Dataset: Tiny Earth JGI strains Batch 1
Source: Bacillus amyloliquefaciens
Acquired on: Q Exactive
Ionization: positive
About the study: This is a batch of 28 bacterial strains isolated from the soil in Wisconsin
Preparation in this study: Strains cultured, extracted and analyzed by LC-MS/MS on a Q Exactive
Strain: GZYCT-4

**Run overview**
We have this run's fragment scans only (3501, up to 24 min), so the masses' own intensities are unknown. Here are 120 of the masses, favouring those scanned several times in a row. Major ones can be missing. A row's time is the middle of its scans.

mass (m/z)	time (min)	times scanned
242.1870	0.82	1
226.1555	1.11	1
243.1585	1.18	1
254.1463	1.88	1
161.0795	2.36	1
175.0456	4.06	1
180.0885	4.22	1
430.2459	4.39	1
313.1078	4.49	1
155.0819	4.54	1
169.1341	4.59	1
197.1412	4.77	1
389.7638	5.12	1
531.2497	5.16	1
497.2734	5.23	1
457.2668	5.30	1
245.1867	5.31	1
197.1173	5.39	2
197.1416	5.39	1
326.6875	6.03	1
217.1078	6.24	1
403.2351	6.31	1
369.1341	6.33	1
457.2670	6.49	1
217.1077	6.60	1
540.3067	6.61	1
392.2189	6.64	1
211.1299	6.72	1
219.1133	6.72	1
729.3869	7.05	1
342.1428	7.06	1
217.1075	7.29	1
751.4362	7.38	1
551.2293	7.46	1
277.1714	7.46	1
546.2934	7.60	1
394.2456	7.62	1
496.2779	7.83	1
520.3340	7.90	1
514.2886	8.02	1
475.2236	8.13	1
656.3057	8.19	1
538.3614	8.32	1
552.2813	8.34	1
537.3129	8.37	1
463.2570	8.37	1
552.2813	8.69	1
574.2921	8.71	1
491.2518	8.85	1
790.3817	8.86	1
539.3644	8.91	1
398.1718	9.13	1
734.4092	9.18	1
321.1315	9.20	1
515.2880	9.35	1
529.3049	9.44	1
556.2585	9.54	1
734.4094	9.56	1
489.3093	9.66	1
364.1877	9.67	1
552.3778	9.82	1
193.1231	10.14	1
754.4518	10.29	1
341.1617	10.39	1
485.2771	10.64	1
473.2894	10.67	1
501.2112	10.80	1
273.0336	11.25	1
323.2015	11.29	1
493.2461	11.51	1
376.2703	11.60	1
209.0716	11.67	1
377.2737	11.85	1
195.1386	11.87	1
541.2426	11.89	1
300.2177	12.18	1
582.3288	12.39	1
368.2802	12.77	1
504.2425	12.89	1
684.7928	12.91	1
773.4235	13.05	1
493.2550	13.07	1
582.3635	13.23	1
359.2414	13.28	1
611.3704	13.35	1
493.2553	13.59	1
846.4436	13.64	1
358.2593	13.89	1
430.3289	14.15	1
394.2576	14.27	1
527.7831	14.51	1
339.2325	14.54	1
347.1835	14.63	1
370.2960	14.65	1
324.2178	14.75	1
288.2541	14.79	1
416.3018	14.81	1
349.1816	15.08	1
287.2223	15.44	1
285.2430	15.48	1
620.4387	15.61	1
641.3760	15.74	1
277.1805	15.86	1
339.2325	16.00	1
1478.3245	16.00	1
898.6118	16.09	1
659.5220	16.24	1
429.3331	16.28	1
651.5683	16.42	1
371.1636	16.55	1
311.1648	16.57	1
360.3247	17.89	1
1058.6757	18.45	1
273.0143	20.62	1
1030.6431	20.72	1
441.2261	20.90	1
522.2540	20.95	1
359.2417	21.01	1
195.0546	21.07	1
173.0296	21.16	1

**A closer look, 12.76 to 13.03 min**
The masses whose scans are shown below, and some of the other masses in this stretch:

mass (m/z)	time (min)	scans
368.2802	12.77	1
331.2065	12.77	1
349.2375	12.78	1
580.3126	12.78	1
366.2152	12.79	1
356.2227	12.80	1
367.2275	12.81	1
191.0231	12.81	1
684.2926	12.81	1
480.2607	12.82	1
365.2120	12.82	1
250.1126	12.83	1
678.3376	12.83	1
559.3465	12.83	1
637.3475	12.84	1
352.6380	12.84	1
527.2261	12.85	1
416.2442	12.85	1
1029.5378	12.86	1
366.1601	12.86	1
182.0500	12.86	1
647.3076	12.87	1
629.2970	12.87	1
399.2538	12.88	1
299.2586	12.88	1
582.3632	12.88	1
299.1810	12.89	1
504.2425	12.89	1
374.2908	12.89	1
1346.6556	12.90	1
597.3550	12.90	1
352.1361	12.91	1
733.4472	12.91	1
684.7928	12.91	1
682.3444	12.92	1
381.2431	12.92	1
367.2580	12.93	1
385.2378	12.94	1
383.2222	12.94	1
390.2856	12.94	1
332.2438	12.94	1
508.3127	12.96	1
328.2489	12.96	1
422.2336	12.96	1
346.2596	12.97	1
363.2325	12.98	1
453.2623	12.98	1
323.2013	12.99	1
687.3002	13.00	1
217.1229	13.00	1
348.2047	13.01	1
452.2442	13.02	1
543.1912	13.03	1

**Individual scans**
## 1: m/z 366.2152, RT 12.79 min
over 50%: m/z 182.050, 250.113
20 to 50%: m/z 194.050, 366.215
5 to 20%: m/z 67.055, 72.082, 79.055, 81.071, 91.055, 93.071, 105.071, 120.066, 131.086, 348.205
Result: Best ion formula, uncertain: C24H29O3+. What was isolated is the M+1 isotope of that ion.

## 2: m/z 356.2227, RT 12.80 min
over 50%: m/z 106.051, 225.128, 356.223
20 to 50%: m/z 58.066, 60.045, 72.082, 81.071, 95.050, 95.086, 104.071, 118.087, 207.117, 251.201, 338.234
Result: Best ion formula, uncertain: C22H30NO3+.
Peak formulas, by exact mass:
m/z 58.066 C3H8N+
m/z 60.045 C2H6NO+
m/z 72.082 C4H10N+
m/z 81.071 C6H9+
m/z 95.050 C6H7O+
m/z 95.086 C7H11+
m/z 104.071 C4H10NO2+
m/z 106.051 C3H8NO3+
m/z 118.087 C5H12NO2+
m/z 207.117 C16H15+
m/z 225.128 C16H17O+
m/z 251.201 C16H27O2+
m/z 356.223 C22H30NO3+ precursor

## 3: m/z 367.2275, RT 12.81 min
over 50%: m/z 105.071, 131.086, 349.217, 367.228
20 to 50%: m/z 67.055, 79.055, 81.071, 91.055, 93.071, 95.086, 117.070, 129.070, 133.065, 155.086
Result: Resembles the [M+H-2H2O]+ spectrum of Iloprost (CC#CCC(C)C(O)C=CC1C(O)CC2CC(=CCCCC(=O)O)CC21, m/z 325.2162); the precursor differs by +C2H2O. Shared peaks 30, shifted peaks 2. That gives C24H31O3+. Treat the relationship as a lead only.
Peak formulas, by exact mass:
m/z 67.055 C5H7+
m/z 79.055 C6H7+
m/z 81.071 C6H9+
m/z 91.055 C7H7+
m/z 93.071 C7H9+
m/z 95.086 C7H11+
m/z 105.071 C8H9+
m/z 117.070 C9H9+
m/z 129.070 C10H9+
m/z 131.086 C10H11+
m/z 133.065 C9H9O+
m/z 155.086 C12H11+
m/z 349.217 C24H29O2+
m/z 367.228 C24H31O3+ precursor

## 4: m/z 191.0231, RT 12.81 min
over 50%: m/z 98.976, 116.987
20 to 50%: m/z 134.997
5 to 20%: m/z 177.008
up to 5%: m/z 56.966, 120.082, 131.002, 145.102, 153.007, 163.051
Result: Reads as calcium adduct ion (CaC5H11O5+).

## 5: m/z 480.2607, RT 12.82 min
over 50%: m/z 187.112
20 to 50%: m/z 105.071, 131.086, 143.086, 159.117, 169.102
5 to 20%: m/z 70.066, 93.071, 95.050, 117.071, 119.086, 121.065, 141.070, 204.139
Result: Best ion formula, uncertain: C25H38NO8+.
Peak formulas, by exact mass:
m/z 70.066 C4H8N+
m/z 93.071 C7H9+
m/z 95.050 C6H7O+
m/z 105.071 C8H9+
m/z 117.071 C9H9+
m/z 119.086 C9H11+
m/z 121.065 C8H9O+
m/z 131.086 C10H11+
m/z 141.070 C11H9+
m/z 143.086 C11H11+
m/z 159.117 C12H15+
m/z 169.102 C13H13+
m/z 187.112 C13H15O+
m/z 204.139 C13H18NO+

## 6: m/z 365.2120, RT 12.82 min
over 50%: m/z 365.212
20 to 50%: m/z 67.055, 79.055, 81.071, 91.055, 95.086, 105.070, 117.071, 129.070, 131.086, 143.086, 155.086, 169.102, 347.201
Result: Ion formula C24H29O3+; adduct and structure open.
Peak formulas, by exact mass:
m/z 67.055 C5H7+
m/z 79.055 C6H7+
m/z 81.071 C6H9+
m/z 91.055 C7H7+
m/z 95.086 C7H11+
m/z 105.070 C8H9+
m/z 117.071 C9H9+
m/z 129.070 C10H9+
m/z 131.086 C10H11+
m/z 143.086 C11H11+
m/z 155.086 C12H11+
m/z 169.102 C13H13+
m/z 347.201 C24H27O2+
m/z 365.212 C24H29O3+ precursor

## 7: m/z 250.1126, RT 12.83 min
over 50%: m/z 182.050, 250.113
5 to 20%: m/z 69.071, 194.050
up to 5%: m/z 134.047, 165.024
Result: Tentatively N-(3-methylbut-2-enyl)-2-methylsulfanyl-7H-purin-6-amine, CSc1nc(NCC=C(C)C)c2[nH]cnc2n1 (C11H15N5S, [M+H]+).
Peak formulas, by exact mass:
m/z 69.071 C5H9+
m/z 182.050 C6H8N5S+
m/z 194.050 C7H8N5S+
m/z 250.113 C11H16N5S+ precursor
Candidates for C11H15N5S [M+H]+, with the chance of each:
N-(3-methylbut-2-enyl)-2-methylsulfanyl-7H-purin-6-amine, CSc1nc(NCC=C(C)C)c2[nH]cnc2n1 62%
none of these 38%

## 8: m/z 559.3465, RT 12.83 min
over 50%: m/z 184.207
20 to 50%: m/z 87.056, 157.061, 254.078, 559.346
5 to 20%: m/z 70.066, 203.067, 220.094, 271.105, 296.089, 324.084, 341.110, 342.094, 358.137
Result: Fragments with one fitting formula: 157.061 C6H9N2O3+, 87.056 C3H7N2O+. Ranked ion formulas (unconfirmed): C25H47N6O8+ 0.23. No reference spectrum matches.

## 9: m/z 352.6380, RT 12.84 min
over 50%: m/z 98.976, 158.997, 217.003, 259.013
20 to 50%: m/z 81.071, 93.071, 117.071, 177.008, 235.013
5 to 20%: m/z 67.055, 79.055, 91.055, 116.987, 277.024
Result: Fragments with one fitting formula: 117.071 C9H9+, 93.071 C7H9+, 91.055 C7H7+. Often a marker: 91.055 (benzyl or tropylium); isomers are possible. No formula scored well. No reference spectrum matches.

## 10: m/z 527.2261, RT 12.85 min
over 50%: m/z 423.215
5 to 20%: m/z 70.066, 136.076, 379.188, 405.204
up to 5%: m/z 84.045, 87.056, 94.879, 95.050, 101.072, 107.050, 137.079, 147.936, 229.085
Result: Fragments with one fitting formula: 136.076 C8H10NO+. No formula scored well. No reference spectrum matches.

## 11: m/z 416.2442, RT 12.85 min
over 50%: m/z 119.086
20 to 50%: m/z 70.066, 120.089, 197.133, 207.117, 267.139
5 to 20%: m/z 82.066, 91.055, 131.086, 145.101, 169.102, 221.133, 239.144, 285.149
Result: Best ion formula, uncertain: C24H34NO5+.
Peak formulas, by exact mass:
m/z 70.066 C4H8N+
m/z 82.066 C5H8N+
m/z 91.055 C7H7+
m/z 119.086 C9H11+
m/z 131.086 C10H11+
m/z 145.101 C11H13+
m/z 169.102 C13H13+
m/z 197.133 C15H17+
m/z 207.117 C16H15+
m/z 221.133 C17H17+
m/z 239.144 C17H19O+
m/z 267.139 C18H19O2+
m/z 285.149 C18H21O3+

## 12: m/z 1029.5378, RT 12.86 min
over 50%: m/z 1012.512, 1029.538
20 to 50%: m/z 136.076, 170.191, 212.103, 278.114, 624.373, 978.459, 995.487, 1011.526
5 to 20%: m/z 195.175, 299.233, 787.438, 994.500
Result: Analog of Iturin A-4 (CC(C)CCCCCCCCCC1CC(=O)NC(CC(N)=O)C(=O)NC(Cc2ccc(O)cc2)C(=O)NC(CC(N)=O)C(=O)NC(CCC(N)=O)C(=O)N2CCCC2C(=O)NC(CC(N)=O)C(=O)NC(CO)C(=O)N1); mass difference -28.0313, -C2H4. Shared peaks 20, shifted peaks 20. Likely C47H72N12O14, observed as [M+H]+. Most simply C2H4 fewer (chain two carbons shorter), position undetermined. The scaffold is a hypothesis.
Peak formulas, by exact mass:
m/z 136.076 C8H10NO+
m/z 170.191 C11H24N+
m/z 195.175 C13H23O+
m/z 212.103 C9H14N3O3+
m/z 278.114 C13H16N3O4+
m/z 299.233 C16H31N2O3+
m/z 994.500 C47H68N11O13+
m/z 1012.512 C47H70N11O14+
m/z 1029.538 C47H73N12O14+ precursor

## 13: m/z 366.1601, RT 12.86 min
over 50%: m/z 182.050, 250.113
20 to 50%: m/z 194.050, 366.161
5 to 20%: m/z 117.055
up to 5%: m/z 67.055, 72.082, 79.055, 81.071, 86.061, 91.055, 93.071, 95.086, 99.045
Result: Ion C16H24N5O3S+, likely [M+H]+ of C16H23N5O3S; structure open. Class: Purine nucleosides.
Peak formulas, by exact mass:
m/z 81.071 C6H9+
m/z 117.055 C5H9O3+
m/z 182.050 C6H8N5S+
m/z 194.050 C7H8N5S+
m/z 250.113 C11H16N5S+
m/z 366.161 C16H24N5O3S+ precursor
Candidates for C16H23N5O3S [M+H]+, with the chance of each:
CSc1nc(NCC=C(C)C)c2ncn(C3CC(O)C(CO)O3)c2n1 (in silico) 19%
none of these 81%

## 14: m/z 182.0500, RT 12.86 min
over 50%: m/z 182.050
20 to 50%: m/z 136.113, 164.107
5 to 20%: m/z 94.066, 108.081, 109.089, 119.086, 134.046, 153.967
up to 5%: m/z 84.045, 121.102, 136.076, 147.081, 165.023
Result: Best ion formula, uncertain: C6H8N5S+. This spectrum alone may not be enough to confirm it.

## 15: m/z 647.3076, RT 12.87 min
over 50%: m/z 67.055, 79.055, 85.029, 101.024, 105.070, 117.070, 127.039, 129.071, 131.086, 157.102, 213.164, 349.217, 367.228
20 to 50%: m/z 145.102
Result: Ion formula C34H47O12+; adduct and structure open.
Peak formulas, by exact mass:
m/z 67.055 C5H7+
m/z 79.055 C6H7+
m/z 85.029 C4H5O2+
m/z 101.024 C4H5O3+
m/z 105.070 C8H9+
m/z 117.070 C9H9+
m/z 127.039 C6H7O3+
m/z 129.071 C10H9+
m/z 131.086 C10H11+
m/z 145.102 C11H13+
m/z 157.102 C12H13+
m/z 213.164 C16H21+
m/z 349.217 C24H29O2+
m/z 367.228 C24H31O3+

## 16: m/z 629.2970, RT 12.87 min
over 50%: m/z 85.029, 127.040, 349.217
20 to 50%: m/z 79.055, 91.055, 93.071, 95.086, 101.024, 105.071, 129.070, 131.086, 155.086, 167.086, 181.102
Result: Best ion formula, uncertain: C34H45O11+.
Peak formulas, by exact mass:
m/z 79.055 C6H7+
m/z 85.029 C4H5O2+
m/z 91.055 C7H7+
m/z 93.071 C7H9+
m/z 95.086 C7H11+
m/z 101.024 C4H5O3+
m/z 105.071 C8H9+
m/z 127.040 C6H7O3+
m/z 129.070 C10H9+
m/z 131.086 C10H11+
m/z 155.086 C12H11+
m/z 167.086 C13H11+
m/z 181.102 C14H13+
m/z 349.217 C24H29O2+

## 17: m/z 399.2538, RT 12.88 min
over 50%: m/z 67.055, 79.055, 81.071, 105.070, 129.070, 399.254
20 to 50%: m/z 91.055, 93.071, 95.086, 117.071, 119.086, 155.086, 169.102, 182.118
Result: Fragments with one fitting formula: 169.102 C13H13+, 155.086 C12H11+, 129.070 C10H9+, 119.086 C9H11+, 117.071 C9H9+, 105.070 C8H9+, 95.086 C7H11+, 93.071 C7H9+, 91.055 C7H7+, 81.071 C6H9+, 79.055 C6H7+. Often a marker: 91.055 (benzyl or tropylium); isomers are possible. No formula scored well. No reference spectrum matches.

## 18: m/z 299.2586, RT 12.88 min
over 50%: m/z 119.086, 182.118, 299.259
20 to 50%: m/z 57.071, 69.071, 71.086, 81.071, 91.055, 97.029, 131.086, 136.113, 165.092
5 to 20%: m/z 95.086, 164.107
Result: A weak lead: MG 15:0, C18H36O4, [M+H-H2O]+.
Peak formulas, by exact mass:
m/z 57.071 C4H9+
m/z 69.071 C5H9+
m/z 71.086 C5H11+
m/z 81.071 C6H9+
m/z 91.055 C7H7+
m/z 95.086 C7H11+
m/z 97.029 C5H5O2+
m/z 119.086 C9H11+
m/z 131.086 C10H11+
m/z 299.259 C18H35O3+ precursor

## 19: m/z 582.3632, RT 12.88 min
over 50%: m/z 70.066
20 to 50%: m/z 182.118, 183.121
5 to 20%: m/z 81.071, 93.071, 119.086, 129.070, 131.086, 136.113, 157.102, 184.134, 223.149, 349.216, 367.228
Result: Fragments with one fitting formula: 157.102 C12H13+, 136.113 C9H14N+, 131.086 C10H11+, 129.070 C10H9+, 119.086 C9H11+, 93.071 C7H9+, 81.071 C6H9+. No formula scored well. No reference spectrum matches.

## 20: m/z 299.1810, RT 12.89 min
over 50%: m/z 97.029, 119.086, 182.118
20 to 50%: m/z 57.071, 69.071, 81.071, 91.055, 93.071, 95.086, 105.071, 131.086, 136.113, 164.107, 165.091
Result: Fragments with one fitting formula: 164.107 C10H14NO+, 136.113 C9H14N+, 119.086 C9H11+, 105.071 C8H9+, 97.029 C5H5O2+, 95.086 C7H11+, 93.071 C7H9+, 91.055 C7H7+. Often a marker: 91.055 (benzyl or tropylium); isomers are possible. No formula scored well. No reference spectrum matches.

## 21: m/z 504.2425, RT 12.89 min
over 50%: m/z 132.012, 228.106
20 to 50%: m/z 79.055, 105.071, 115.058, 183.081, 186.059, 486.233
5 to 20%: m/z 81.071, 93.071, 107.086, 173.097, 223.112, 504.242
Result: Precursor ion composition C27H38NO6S+; no structure assigned.
Peak formulas, by exact mass:
m/z 79.055 C6H7+
m/z 81.071 C6H9+
m/z 93.071 C7H9+
m/z 105.071 C8H9+
m/z 107.086 C8H11+
m/z 115.058 C6H11S+
m/z 132.012 C4H6NO2S+
m/z 173.097 C12H13O+
m/z 183.081 C13H11O+
m/z 186.059 C8H12NO2S+
m/z 223.112 C16H15O+
m/z 228.106 C11H18NO2S+
m/z 486.233 C27H36NO5S+
m/z 504.242 C27H38NO6S+ precursor

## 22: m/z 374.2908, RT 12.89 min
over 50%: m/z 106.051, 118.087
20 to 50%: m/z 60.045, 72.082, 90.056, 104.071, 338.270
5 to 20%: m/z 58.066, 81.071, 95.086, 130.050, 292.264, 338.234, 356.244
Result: Ion C20H40NO5+, likely [M+H]+ of C20H39NO5; structure open. Class: Carboxylic acids and derivatives.
Peak formulas, by exact mass:
m/z 58.066 C3H8N+
m/z 60.045 C2H6NO+
m/z 72.082 C4H10N+
m/z 81.071 C6H9+
m/z 90.056 C3H8NO2+
m/z 95.086 C7H11+
m/z 104.071 C4H10NO2+
m/z 106.051 C3H8NO3+
m/z 118.087 C5H12NO2+
m/z 130.050 C5H8NO3+
m/z 292.264 C19H34NO+
m/z 338.270 C20H36NO3+
Candidates for C20H39NO5 [M+H]+, with the chance of each:
CCCCCCCCCCCCCCC(O)CC(=O)NC(CO)C(=O)O (in silico) 13%
none of these 87%

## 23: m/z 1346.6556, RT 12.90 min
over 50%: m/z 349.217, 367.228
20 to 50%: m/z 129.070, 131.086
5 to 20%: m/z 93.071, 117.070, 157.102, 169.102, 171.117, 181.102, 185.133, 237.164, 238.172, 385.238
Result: Tentatively CC1CCCC=CC=CC(O)CC(O)CC=CC=CC(OC2OC(COC(=O)CCC(=O)O)C(O)C(O)C2O)CC=CC=CC(=O)O1 or a related isomer (C34H48O13, [2M+NH4]+). This ion alone may not settle the call.
Peak formulas, by exact mass:
m/z 93.071 C7H9+
m/z 117.070 C9H9+
m/z 129.070 C10H9+
m/z 131.086 C10H11+
m/z 157.102 C12H13+
m/z 169.102 C13H13+
m/z 171.117 C13H15+
m/z 181.102 C14H13+
m/z 185.133 C14H17+
m/z 237.164 C18H21+
m/z 238.172 C18H22+•
m/z 349.217 C24H29O2+
m/z 367.228 C24H31O3+
m/z 385.238 C24H33O4+

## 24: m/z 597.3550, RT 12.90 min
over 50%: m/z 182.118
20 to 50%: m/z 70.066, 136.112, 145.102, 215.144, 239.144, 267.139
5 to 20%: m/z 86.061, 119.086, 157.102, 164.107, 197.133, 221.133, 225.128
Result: Best ion formula, uncertain: C34H49N2O7+.
Peak formulas, by exact mass:
m/z 70.066 C4H8N+
m/z 86.061 C4H8NO+
m/z 119.086 C9H11+
m/z 136.112 C9H14N+
m/z 145.102 C11H13+
m/z 157.102 C12H13+
m/z 164.107 C10H14NO+
m/z 182.118 C10H16NO2+
m/z 197.133 C15H17+
m/z 215.144 C15H19O+
m/z 221.133 C17H17+
m/z 225.128 C16H17O+
m/z 239.144 C17H19O+
m/z 267.139 C18H19O2+

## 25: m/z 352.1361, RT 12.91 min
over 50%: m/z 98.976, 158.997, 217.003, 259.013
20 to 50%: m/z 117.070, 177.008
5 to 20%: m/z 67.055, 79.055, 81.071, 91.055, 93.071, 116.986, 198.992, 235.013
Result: Fragments with one fitting formula: 117.070 C9H9+, 93.071 C7H9+, 91.055 C7H7+, 81.071 C6H9+. Often a marker: 91.055 (benzyl or tropylium); isomers are possible. No formula scored well. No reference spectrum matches.

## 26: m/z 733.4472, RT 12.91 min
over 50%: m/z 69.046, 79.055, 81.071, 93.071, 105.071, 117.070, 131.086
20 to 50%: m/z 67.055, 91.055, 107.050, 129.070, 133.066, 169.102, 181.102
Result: Fragments with one fitting formula: 169.102 C13H13+, 131.086 C10H11+, 129.070 C10H9+, 117.070 C9H9+, 107.050 C7H7O+, 105.071 C8H9+, 93.071 C7H9+, 91.055 C7H7+, 81.071 C6H9+, 79.055 C6H7+. Often a marker: 91.055 (benzyl or tropylium); isomers are possible. No formula scored well. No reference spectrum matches.

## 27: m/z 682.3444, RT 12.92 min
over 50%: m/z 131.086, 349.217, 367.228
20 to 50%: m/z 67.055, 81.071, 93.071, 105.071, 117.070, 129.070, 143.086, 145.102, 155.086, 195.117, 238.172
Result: Appears at about the same time as scan 23, and together they fit one molecule, C34H48O13, as [2M+NH4]+ there and [M+NH4]+ here. The ion is then C34H52NO13+.
Peak formulas, by exact mass:
m/z 67.055 C5H7+
m/z 81.071 C6H9+
m/z 93.071 C7H9+
m/z 105.071 C8H9+
m/z 117.070 C9H9+
m/z 129.070 C10H9+
m/z 131.086 C10H11+
m/z 143.086 C11H11+
m/z 145.102 C11H13+
m/z 155.086 C12H11+
m/z 195.117 C15H15+
m/z 238.172 C18H22+•
m/z 349.217 C24H29O2+
m/z 367.228 C24H31O3+
Candidates for C34H48O13 [M+NH4]+, with the chance of each:
Macrolactin W, CC1CCCC=CC=CC(O)CC(O)CC=CC=CC(OC(=O)CCC(=O)OC2OC(CO)C(O)C(O)C2O)CC=CC=CC(=O)O1 16%
CC1CCCC=CC=CC(O)CC(O)CC=CC=CC(OC2OC(COC(=O)CCC(=O)O)C(O)C(O)C2O)CC=CC=CC(=O)O1 14%
none of these 70%

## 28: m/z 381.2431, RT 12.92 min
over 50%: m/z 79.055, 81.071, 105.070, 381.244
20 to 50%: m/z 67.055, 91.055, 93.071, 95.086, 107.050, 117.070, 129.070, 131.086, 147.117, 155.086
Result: Ion formula C25H33O3+; adduct and structure open.
Peak formulas, by exact mass:
m/z 67.055 C5H7+
m/z 79.055 C6H7+
m/z 81.071 C6H9+
m/z 91.055 C7H7+
m/z 93.071 C7H9+
m/z 95.086 C7H11+
m/z 105.070 C8H9+
m/z 107.050 C7H7O+
m/z 117.070 C9H9+
m/z 129.070 C10H9+
m/z 131.086 C10H11+
m/z 147.117 C11H15+
m/z 155.086 C12H11+
m/z 381.244 C25H33O3+ precursor

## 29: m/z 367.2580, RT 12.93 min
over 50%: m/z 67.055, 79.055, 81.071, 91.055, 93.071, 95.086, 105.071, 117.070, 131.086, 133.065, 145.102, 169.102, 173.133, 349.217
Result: Fragments with one fitting formula: 173.133 C13H17+, 145.102 C11H13+, 131.086 C10H11+, 117.070 C9H9+, 105.071 C8H9+, 95.086 C7H11+, 93.071 C7H9+, 91.055 C7H7+, 81.071 C6H9+, 79.055 C6H7+. Often a marker: 91.055 (benzyl or tropylium); isomers are possible. No formula scored well. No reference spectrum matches.

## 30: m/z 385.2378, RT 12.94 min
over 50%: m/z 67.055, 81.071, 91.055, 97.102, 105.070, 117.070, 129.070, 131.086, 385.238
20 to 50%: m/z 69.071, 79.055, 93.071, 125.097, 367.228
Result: Ion formula C24H33O4+; adduct and structure open.
Peak formulas, by exact mass:
m/z 67.055 C5H7+
m/z 69.071 C5H9+
m/z 79.055 C6H7+
m/z 81.071 C6H9+
m/z 91.055 C7H7+
m/z 93.071 C7H9+
m/z 97.102 C7H13+
m/z 105.070 C8H9+
m/z 117.070 C9H9+
m/z 125.097 C8H13O+
m/z 129.070 C10H9+
m/z 131.086 C10H11+
m/z 367.228 C24H31O3+
m/z 385.238 C24H33O4+ precursor

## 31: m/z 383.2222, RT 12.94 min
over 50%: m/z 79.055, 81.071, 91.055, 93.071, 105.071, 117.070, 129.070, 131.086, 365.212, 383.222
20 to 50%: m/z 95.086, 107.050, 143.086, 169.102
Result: Ion formula C24H31O4+; adduct and structure open.
Peak formulas, by exact mass:
m/z 79.055 C6H7+
m/z 81.071 C6H9+
m/z 91.055 C7H7+
m/z 93.071 C7H9+
m/z 95.086 C7H11+
m/z 105.071 C8H9+
m/z 107.050 C7H7O+
m/z 117.070 C9H9+
m/z 129.070 C10H9+
m/z 131.086 C10H11+
m/z 143.086 C11H11+
m/z 169.102 C13H13+
m/z 365.212 C24H29O3+
m/z 383.222 C24H31O4+ precursor

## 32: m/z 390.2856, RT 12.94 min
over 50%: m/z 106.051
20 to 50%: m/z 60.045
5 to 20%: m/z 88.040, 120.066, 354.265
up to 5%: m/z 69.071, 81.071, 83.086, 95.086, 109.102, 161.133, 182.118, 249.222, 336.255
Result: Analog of 3-hydroxyhexadecanoyl serine (CCCCCCCCCCCCCC(O)CC(=O)NC(CO)C(=O)O); mass difference +30.0106, +CH2O. (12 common, 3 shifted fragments) Formula C20H39NO6, [M+H]+. The link is tentative.
Peak formulas, by exact mass:
m/z 60.045 C2H6NO+
m/z 69.071 C5H9+
m/z 81.071 C6H9+
m/z 83.086 C6H11+
m/z 88.040 C3H6NO2+
m/z 95.086 C7H11+
m/z 106.051 C3H8NO3+
m/z 109.102 C8H13+
m/z 249.222 C17H29O+
m/z 354.265 C20H36NO4+

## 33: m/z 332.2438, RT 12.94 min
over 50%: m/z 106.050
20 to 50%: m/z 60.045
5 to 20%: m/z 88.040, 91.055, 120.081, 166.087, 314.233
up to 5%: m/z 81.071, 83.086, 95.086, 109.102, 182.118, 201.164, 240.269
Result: Ion C17H34NO5+, likely [M+H]+ of C17H33NO5; structure open.
Peak formulas, by exact mass:
m/z 60.045 C2H6NO+
m/z 88.040 C3H6NO2+
m/z 91.055 C7H7+
m/z 95.086 C7H11+
m/z 106.050 C3H8NO3+
m/z 120.081 C8H10N+
m/z 166.087 C9H12NO2+
m/z 201.164 C15H21+
m/z 314.233 C17H32NO4+

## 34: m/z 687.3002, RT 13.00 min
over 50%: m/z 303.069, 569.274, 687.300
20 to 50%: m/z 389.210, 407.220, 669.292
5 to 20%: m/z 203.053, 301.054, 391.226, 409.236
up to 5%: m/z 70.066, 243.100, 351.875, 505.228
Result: Tentatively CC1CCCC=CC=CC(O)CC(O)CC=CC=CC(OC2OC(COC(=O)CCC(=O)O)C(O)C(O)C2O)CC=CC=CC(=O)O1 or a related isomer (C34H48O13, [M+Na]+).
Peak formulas, by exact mass:
m/z 203.053 C6H12NaO6+
m/z 301.054 C10H14NaO9+
m/z 303.069 C10H16NaO9+
m/z 389.210 C24H30NaO3+
m/z 391.226 C24H32NaO3+
m/z 407.220 C24H32NaO4+
m/z 409.236 C24H34NaO4+
m/z 569.274 C30H42NaO9+
m/z 669.292 C34H46NaO12+
m/z 687.300 C34H48NaO13+ precursor
Candidates for C34H48O13 [M+Na]+, with the chance of each:
CC1CCCC=CC=CC(O)CC(O)CC=CC=CC(OC2OC(COC(=O)CCC(=O)O)C(O)C(O)C2O)CC=CC=CC(=O)O1 26%
Macrolactin W, CC1CCCC=CC=CC(O)CC(O)CC=CC=CC(OC(=O)CCC(=O)OC2OC(CO)C(O)C(O)C2O)CC=CC=CC(=O)O1 4%
none of these 70%

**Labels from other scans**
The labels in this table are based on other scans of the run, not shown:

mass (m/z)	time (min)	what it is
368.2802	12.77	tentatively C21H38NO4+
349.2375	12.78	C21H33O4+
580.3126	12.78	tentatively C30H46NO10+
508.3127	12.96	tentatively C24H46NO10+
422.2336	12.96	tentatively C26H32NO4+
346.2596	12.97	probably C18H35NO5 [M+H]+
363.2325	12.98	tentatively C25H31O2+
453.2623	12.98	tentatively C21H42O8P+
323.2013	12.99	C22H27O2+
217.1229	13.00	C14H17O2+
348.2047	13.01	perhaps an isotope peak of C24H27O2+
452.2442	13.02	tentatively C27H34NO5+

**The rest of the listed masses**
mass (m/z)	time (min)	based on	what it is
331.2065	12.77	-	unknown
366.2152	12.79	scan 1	perhaps an isotope peak of C24H29O3+
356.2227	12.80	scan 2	tentatively C22H30NO3+
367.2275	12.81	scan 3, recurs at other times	C24H31O3+ (perhaps background, or a peak's tail)
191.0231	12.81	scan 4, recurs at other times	probably a calcium adduct ion (perhaps background, or a peak's tail)
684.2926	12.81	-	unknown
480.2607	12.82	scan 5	tentatively C25H38NO8+
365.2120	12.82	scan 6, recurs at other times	C24H29O3+ (perhaps background, or a peak's tail)
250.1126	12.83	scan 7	tentatively N-(3-methylbut-2-enyl)-2-methylsulfanyl-7H-purin-6-amine, C11H15N5S [M+H]+
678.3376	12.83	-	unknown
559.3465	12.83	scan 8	unknown
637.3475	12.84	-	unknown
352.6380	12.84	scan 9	unknown
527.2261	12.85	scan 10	unknown
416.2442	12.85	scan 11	tentatively C24H34NO5+
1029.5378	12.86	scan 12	probably C47H72N12O14 [M+H]+
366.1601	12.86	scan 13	probably C16H23N5O3S [M+H]+
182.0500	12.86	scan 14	tentatively C6H8N5S+
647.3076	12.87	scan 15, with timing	probably [M+H-H2O]+ of the molecule that gives 1346.6556 (C34H48O13)
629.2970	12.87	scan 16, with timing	probably [M+H-2H2O]+ of the molecule that gives 1346.6556 (C34H48O13)
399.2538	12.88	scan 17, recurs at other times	unknown (perhaps background, or a peak's tail)
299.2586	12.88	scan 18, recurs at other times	tentatively MG 15:0, C18H36O4 [M+H-H2O]+ (perhaps background, or a peak's tail)
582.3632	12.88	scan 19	unknown
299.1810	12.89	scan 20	unknown
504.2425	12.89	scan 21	C27H38NO6S+
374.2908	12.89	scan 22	probably C20H39NO5 [M+H]+
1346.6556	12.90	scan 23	tentatively CC1CCCC=CC=CC(O)CC(O)CC=CC=CC(OC2OC(COC(=O)CCC(=O)O)C(O)C(O)C2O)CC=CC=CC(=O)O1 or an isomer, C34H48O13 [2M+NH4]+
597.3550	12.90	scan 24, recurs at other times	tentatively C34H49N2O7+ (perhaps background, or a peak's tail)
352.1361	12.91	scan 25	unknown
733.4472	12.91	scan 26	unknown
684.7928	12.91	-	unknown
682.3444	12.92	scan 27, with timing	probably [M+NH4]+ of the molecule that gives 687.3002 (C34H48O13)
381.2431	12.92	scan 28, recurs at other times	C25H33O3+ (perhaps background, or a peak's tail)
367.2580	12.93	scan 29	unknown
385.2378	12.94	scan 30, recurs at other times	C24H33O4+ (perhaps background, or a peak's tail)
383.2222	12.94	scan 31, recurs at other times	C24H31O4+ (perhaps background, or a peak's tail)
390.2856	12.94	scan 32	probably C20H39NO6 [M+H]+
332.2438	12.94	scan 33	probably C17H33NO5 [M+H]+
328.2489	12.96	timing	probably [M+H-H2O]+ of the molecule that gives 346.2596 (C18H35NO5)
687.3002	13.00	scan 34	tentatively CC1CCCC=CC=CC(O)CC(O)CC=CC=CC(OC2OC(COC(=O)CCC(=O)O)C(O)C(O)C2O)CC=CC=CC(=O)O1 or an isomer, C34H48O13 [M+Na]+
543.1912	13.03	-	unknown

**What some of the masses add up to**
- At 12.90 min, 3 masses probably come from one molecule, tentatively CC1CCCC=CC=CC(O)CC(O)CC=CC=CC(OC2OC(COC(=O)CCC(=O)O)C(O)C(O)C2O)CC=CC=CC(=O)O1 or an isomer (C34H48O13): 1346.6556 [2M+NH4]+, 647.3076 [M+H-H2O]+ and 629.2970 [M+H-2H2O]+.
- At 12.97 min, 2 masses probably come from one molecule, C18H35NO5: 346.2596 [M+H]+ and 328.2489 [M+H-H2O]+.
- At 13.00 min, 2 masses probably come from one molecule, tentatively CC1CCCC=CC=CC(O)CC(O)CC=CC=CC(OC2OC(COC(=O)CCC(=O)O)C(O)C(O)C2O)CC=CC=CC(=O)O1 or an isomer (C34H48O13): 687.3002 [M+Na]+ and 682.3444 [M+NH4]+.